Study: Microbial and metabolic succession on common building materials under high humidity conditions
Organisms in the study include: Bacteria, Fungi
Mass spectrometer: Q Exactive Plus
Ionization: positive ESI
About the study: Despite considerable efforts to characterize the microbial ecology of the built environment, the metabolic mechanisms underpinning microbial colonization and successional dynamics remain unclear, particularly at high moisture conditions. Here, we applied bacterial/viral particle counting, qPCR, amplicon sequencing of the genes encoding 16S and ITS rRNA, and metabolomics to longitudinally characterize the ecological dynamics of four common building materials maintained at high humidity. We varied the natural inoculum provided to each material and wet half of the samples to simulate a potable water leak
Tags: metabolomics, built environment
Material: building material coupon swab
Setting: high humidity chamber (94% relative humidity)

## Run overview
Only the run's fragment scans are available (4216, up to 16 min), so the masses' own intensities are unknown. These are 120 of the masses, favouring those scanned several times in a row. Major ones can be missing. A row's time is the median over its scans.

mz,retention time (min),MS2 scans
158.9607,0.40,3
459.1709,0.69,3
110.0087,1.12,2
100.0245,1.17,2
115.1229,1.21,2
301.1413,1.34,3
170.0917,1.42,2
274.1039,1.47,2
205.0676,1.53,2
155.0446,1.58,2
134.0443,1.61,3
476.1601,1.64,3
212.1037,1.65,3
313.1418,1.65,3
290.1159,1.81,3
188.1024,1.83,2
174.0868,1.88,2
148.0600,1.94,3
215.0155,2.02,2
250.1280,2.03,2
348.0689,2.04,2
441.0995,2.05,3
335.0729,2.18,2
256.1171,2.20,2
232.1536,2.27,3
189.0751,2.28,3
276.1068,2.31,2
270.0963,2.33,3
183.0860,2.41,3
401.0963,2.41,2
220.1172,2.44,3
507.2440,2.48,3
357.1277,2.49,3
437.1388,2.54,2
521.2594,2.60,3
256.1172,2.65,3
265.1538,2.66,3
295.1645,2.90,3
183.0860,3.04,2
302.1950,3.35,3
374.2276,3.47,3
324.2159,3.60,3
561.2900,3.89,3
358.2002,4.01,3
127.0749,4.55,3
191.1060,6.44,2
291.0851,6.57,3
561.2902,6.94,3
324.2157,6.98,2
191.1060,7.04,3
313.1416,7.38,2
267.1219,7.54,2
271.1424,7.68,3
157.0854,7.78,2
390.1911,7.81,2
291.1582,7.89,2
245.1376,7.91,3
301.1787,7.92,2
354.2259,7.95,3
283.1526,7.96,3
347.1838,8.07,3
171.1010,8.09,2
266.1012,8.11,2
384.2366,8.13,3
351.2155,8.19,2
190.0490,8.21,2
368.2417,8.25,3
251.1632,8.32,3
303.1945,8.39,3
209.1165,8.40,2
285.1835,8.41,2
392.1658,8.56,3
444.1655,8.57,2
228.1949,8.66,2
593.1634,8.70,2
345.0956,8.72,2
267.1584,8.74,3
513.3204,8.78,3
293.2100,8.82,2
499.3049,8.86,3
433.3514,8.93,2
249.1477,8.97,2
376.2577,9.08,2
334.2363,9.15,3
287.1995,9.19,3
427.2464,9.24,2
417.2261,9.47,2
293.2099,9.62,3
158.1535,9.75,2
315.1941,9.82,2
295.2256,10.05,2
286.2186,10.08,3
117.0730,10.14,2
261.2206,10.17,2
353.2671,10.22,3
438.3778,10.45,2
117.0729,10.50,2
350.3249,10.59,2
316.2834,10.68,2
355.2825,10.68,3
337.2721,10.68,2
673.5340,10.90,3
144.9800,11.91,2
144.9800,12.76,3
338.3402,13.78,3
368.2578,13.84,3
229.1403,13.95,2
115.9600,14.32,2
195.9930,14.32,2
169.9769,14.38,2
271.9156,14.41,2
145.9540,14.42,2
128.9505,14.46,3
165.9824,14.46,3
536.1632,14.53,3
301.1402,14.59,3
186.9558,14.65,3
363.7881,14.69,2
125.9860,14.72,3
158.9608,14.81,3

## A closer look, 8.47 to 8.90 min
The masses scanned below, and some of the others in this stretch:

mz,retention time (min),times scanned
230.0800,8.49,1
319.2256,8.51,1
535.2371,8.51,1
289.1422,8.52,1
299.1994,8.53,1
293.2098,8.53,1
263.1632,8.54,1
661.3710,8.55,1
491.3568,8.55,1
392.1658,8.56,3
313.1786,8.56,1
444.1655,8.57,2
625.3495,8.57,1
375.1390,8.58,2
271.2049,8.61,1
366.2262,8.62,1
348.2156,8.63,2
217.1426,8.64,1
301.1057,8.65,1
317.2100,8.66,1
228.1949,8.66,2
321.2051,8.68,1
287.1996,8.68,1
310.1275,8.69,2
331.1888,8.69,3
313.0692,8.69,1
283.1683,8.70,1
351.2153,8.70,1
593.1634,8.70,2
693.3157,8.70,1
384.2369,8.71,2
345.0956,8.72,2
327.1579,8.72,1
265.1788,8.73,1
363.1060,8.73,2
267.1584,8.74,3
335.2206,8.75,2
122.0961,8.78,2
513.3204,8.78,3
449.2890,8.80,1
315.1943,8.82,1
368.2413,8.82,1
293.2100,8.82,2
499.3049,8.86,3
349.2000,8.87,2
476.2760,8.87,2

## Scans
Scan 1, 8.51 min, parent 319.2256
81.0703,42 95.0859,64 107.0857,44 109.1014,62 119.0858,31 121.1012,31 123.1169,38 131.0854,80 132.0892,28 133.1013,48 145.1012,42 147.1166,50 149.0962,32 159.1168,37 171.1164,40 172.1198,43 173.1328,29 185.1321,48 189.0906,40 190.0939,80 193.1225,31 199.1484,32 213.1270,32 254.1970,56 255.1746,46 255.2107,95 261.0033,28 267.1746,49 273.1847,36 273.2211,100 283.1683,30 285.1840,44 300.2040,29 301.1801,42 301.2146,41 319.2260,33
Assigned ions: 273.2211 C19H29O+, 255.2107 C19H27+, 131.0854 C10H11+. The ion is C20H31O3+. Estimated probability 1.00.

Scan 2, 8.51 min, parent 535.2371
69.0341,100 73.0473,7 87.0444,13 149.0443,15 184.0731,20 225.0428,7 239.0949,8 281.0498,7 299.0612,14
Peaks explained: 299.0612 C9H15O11+, 149.0443 C5H9O5+, 87.0444 C4H7O2+, 69.0341 C4H5O+. Tentative composition C24H39O13+. Estimated probability 0.57.

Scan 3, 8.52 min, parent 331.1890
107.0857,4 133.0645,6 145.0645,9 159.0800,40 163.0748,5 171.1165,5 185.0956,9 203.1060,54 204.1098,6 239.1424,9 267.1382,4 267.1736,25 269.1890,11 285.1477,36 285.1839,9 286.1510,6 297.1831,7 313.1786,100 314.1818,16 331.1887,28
Fragments: 313.1786 C20H25O3+, 285.1477 C18H21O3+, 203.1060 C13H15O2+, 159.0800 C11H11O+. The ion is C20H27O4+. Estimated probability 1.00. Class: Prenol lipids.

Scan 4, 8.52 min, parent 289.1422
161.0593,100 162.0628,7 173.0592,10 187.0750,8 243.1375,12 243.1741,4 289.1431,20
Fragments: 243.1375 C16H19O2+, 161.0593 C10H9O2+. The ion is C17H21O4+. Estimated probability 1.00. Class: Prenol lipids.

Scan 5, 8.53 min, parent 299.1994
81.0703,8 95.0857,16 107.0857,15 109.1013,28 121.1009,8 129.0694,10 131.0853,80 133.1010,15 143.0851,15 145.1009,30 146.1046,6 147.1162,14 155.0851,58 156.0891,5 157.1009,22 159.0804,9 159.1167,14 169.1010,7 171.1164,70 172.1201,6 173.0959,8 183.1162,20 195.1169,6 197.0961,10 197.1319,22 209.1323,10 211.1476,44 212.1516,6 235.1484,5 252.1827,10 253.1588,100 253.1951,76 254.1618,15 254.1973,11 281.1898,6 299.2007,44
Assigned ions: 253.1951 C19H25+, 253.1588 C18H21O+, 131.0853 C10H11+. The ion is C20H27O2+. Estimated probability 1.00.
Structure candidates, most likely first:
8% CC(C)(O)c1ccc2c(c1)CCC1C(C)(C(=O)O)CCCC21C as [M+H-H2O]+
7% C=C(C)c1ccc2c(c1)CCC1C(C)(C(=O)O)CCCC21C as [M+H]+
85% other

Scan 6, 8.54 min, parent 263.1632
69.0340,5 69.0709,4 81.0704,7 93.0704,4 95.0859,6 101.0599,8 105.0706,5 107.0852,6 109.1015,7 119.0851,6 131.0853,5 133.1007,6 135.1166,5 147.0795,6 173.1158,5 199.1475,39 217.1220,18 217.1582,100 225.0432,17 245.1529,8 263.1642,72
Assigned product ions: 245.1529 C16H21O2+, 217.1582 C15H21O+, 217.1220 C14H17O2+, 199.1475 C15H19+, 109.1015 C8H13+, 101.0599 C5H9O2+. The ion is C16H23O3+. Estimated probability 1.00.

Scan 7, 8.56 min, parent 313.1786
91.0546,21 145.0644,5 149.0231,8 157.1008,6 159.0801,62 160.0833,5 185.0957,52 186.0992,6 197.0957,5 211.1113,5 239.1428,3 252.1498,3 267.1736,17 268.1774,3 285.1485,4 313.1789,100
Fragment formulas: 267.1736 C19H23O+, 185.0957 C13H13O+, 159.0801 C11H11O+, 91.0546 C7H7+. The ion is C20H25O3+. Estimated probability 1.00.

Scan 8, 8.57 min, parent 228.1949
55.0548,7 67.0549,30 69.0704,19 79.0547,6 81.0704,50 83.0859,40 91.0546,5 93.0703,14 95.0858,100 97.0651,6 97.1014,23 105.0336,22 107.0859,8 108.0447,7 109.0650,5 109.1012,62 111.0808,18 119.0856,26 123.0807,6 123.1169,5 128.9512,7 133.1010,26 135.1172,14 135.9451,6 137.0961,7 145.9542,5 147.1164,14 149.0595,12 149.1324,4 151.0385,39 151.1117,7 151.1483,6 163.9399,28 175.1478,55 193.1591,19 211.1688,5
Assigned product ions: 109.1012 C8H13+, 95.0858 C7H11+. The ion is C13H26NO2+. Estimated probability 1.00. Class: Fatty Acyls.

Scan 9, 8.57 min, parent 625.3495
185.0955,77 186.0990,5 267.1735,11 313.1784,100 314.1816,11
Assigned ions: 313.1784 C20H25O3+, 267.1735 C19H23O+, 185.0955 C13H13O+. The ion is C40H49O6+. Estimated probability 0.97.

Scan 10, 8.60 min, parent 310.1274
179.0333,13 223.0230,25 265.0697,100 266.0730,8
Assigned ions: 265.0697 C13H13O6+, 223.0230 C10H7O6+. The ion is C15H20NO6+. Estimated probability 0.99.

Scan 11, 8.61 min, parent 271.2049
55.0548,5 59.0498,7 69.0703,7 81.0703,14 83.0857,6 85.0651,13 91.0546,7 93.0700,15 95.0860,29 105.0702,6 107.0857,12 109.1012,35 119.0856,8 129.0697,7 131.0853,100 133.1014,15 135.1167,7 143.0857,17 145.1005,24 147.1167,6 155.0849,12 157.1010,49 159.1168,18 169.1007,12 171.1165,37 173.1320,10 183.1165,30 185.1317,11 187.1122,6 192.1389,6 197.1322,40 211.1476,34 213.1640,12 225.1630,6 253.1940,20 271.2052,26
Fragments: 157.1010 C12H13+, 131.0853 C10H11+. The ion is C19H27O+. Estimated probability 1.00. Class: Prenol lipids.

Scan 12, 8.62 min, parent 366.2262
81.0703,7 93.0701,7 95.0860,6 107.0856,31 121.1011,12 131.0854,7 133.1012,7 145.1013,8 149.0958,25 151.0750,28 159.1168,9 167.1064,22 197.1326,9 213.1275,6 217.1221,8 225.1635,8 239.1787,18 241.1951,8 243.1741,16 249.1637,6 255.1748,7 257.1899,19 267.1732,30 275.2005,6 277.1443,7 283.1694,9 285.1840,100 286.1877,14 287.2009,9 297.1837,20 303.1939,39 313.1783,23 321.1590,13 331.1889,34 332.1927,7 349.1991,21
Fragment formulas: 331.1889 C20H27O4+, 285.1840 C19H25O2+. Ion C20H32NO5+, likely [M+NH4]+ of C20H28O5; structure open. Estimated probability 0.94.

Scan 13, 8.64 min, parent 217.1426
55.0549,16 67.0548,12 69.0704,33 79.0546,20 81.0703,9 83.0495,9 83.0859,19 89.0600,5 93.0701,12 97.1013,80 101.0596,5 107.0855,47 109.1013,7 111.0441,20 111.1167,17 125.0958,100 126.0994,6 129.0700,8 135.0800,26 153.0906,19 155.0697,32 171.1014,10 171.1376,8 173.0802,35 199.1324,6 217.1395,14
Assigned product ions: 125.0958 C8H13O+, 107.0855 C8H11+, 97.1013 C7H13+. The ion is C11H21O4+. Estimated probability 1.00.

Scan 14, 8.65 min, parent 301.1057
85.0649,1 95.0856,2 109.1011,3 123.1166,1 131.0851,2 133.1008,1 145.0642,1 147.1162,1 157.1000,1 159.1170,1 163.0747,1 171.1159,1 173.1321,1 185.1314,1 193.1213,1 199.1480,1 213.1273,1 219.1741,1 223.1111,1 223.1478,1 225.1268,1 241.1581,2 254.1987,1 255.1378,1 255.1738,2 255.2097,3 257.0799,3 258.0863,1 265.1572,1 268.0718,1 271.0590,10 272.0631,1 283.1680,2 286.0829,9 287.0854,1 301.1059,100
Fragment formulas: 271.0590 C15H11O5+, 257.0799 C15H13O4+. The ion is C17H17O5+. Estimated probability 0.98.

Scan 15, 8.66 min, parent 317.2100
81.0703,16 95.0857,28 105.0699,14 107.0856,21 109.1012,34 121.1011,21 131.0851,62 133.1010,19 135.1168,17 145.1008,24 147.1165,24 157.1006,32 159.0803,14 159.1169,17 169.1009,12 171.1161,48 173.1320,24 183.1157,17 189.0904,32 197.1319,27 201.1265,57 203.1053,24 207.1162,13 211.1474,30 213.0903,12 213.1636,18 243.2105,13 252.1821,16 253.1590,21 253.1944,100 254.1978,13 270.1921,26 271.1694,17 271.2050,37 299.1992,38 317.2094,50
Assigned product ions: 299.1992 C20H27O2+, 271.2050 C19H27O+, 253.1944 C19H25+, 201.1265 C14H17O+, 171.1161 C13H15+, 131.0851 C10H11+. The ion is C20H29O3+. Estimated probability 1.00.

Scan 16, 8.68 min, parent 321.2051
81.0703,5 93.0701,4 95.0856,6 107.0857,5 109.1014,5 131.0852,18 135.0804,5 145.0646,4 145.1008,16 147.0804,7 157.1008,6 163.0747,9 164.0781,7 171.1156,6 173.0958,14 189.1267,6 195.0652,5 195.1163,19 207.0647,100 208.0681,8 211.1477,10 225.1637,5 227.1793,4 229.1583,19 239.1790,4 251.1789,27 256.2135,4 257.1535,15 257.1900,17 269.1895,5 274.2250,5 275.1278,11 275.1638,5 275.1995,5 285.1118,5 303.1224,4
Assigned ions: 229.1583 C16H21O+, 207.0647 C11H11O4+, 131.0852 C10H11+. The ion is C19H29O4+. Estimated probability 0.99.

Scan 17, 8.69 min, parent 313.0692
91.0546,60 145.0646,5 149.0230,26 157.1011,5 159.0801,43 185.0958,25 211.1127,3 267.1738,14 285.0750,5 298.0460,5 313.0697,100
Fragments: 285.0750 C16H13O5+, 149.0230 C8H5O3+, 145.0646 C10H9O+, 91.0546 C7H7+. Tentative composition C17H13O6+. Estimated probability 0.83.

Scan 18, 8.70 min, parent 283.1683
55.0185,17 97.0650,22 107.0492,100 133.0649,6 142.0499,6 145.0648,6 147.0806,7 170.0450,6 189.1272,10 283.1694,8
Fragment formulas: 107.0492 C7H7O+, 97.0650 C6H9O+. The ion is C19H23O2+. May be an in-source fragment. Estimated probability 1.00.

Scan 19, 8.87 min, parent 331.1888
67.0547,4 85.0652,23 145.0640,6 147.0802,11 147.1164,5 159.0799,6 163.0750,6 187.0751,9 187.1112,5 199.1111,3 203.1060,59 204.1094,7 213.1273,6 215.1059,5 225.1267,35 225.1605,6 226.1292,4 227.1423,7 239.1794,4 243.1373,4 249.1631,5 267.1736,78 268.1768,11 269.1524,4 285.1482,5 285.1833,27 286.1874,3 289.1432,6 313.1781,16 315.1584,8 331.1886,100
This mass peaks at the same time as that of scan 12, and the two masses fit one molecule, C20H28O5, as [M+NH4]+ there and [M+H-H2O]+ here. So this ion is probably C20H27O4+.

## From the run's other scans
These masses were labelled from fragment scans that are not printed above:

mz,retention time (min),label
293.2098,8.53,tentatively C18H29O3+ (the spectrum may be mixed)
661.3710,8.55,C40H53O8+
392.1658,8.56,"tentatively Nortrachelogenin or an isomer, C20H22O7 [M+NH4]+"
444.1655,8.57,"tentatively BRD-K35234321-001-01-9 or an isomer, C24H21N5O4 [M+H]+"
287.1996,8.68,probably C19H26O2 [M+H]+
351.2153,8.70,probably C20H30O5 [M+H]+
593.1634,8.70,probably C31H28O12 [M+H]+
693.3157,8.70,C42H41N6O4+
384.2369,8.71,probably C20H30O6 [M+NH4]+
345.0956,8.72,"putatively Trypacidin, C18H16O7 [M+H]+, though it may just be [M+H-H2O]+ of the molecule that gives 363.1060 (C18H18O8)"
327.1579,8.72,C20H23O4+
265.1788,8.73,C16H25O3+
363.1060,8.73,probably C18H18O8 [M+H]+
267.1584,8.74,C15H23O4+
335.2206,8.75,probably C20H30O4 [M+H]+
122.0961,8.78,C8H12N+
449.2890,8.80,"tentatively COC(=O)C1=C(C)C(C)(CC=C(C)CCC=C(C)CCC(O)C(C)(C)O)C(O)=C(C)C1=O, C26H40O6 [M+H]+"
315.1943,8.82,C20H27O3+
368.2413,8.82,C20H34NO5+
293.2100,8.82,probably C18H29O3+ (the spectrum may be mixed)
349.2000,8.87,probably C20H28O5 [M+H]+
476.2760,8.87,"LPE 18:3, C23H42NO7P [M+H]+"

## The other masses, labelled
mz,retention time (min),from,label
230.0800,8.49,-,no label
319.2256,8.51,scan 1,C20H31O3+
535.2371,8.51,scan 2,tentatively C24H39O13+
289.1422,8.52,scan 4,C17H21O4+
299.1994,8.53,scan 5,C20H27O2+
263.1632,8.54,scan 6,C16H23O3+
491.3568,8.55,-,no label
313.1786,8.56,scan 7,C20H25O3+
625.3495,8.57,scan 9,C40H49O6+
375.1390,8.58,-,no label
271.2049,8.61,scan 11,C19H27O+
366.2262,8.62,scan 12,probably C20H28O5 [M+NH4]+
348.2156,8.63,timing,probably [M+NH4]+ of the molecule that gives 331.1888 (C20H26O4)
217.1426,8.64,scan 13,C11H21O4+
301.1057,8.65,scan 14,C17H17O5+
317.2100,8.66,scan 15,C20H29O3+
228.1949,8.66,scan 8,C13H26NO2+
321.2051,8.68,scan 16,C19H29O4+
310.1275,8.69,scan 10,C15H20NO6+
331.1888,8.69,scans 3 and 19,probably C20H26O4 [M+H]+
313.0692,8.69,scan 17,tentatively C17H13O6+
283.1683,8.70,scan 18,C19H23O2+
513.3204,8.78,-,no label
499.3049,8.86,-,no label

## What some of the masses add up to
- At 8.69 min, 2 masses probably come from one molecule, C20H26O4: 331.1888 [M+H]+ and 348.2156 [M+NH4]+.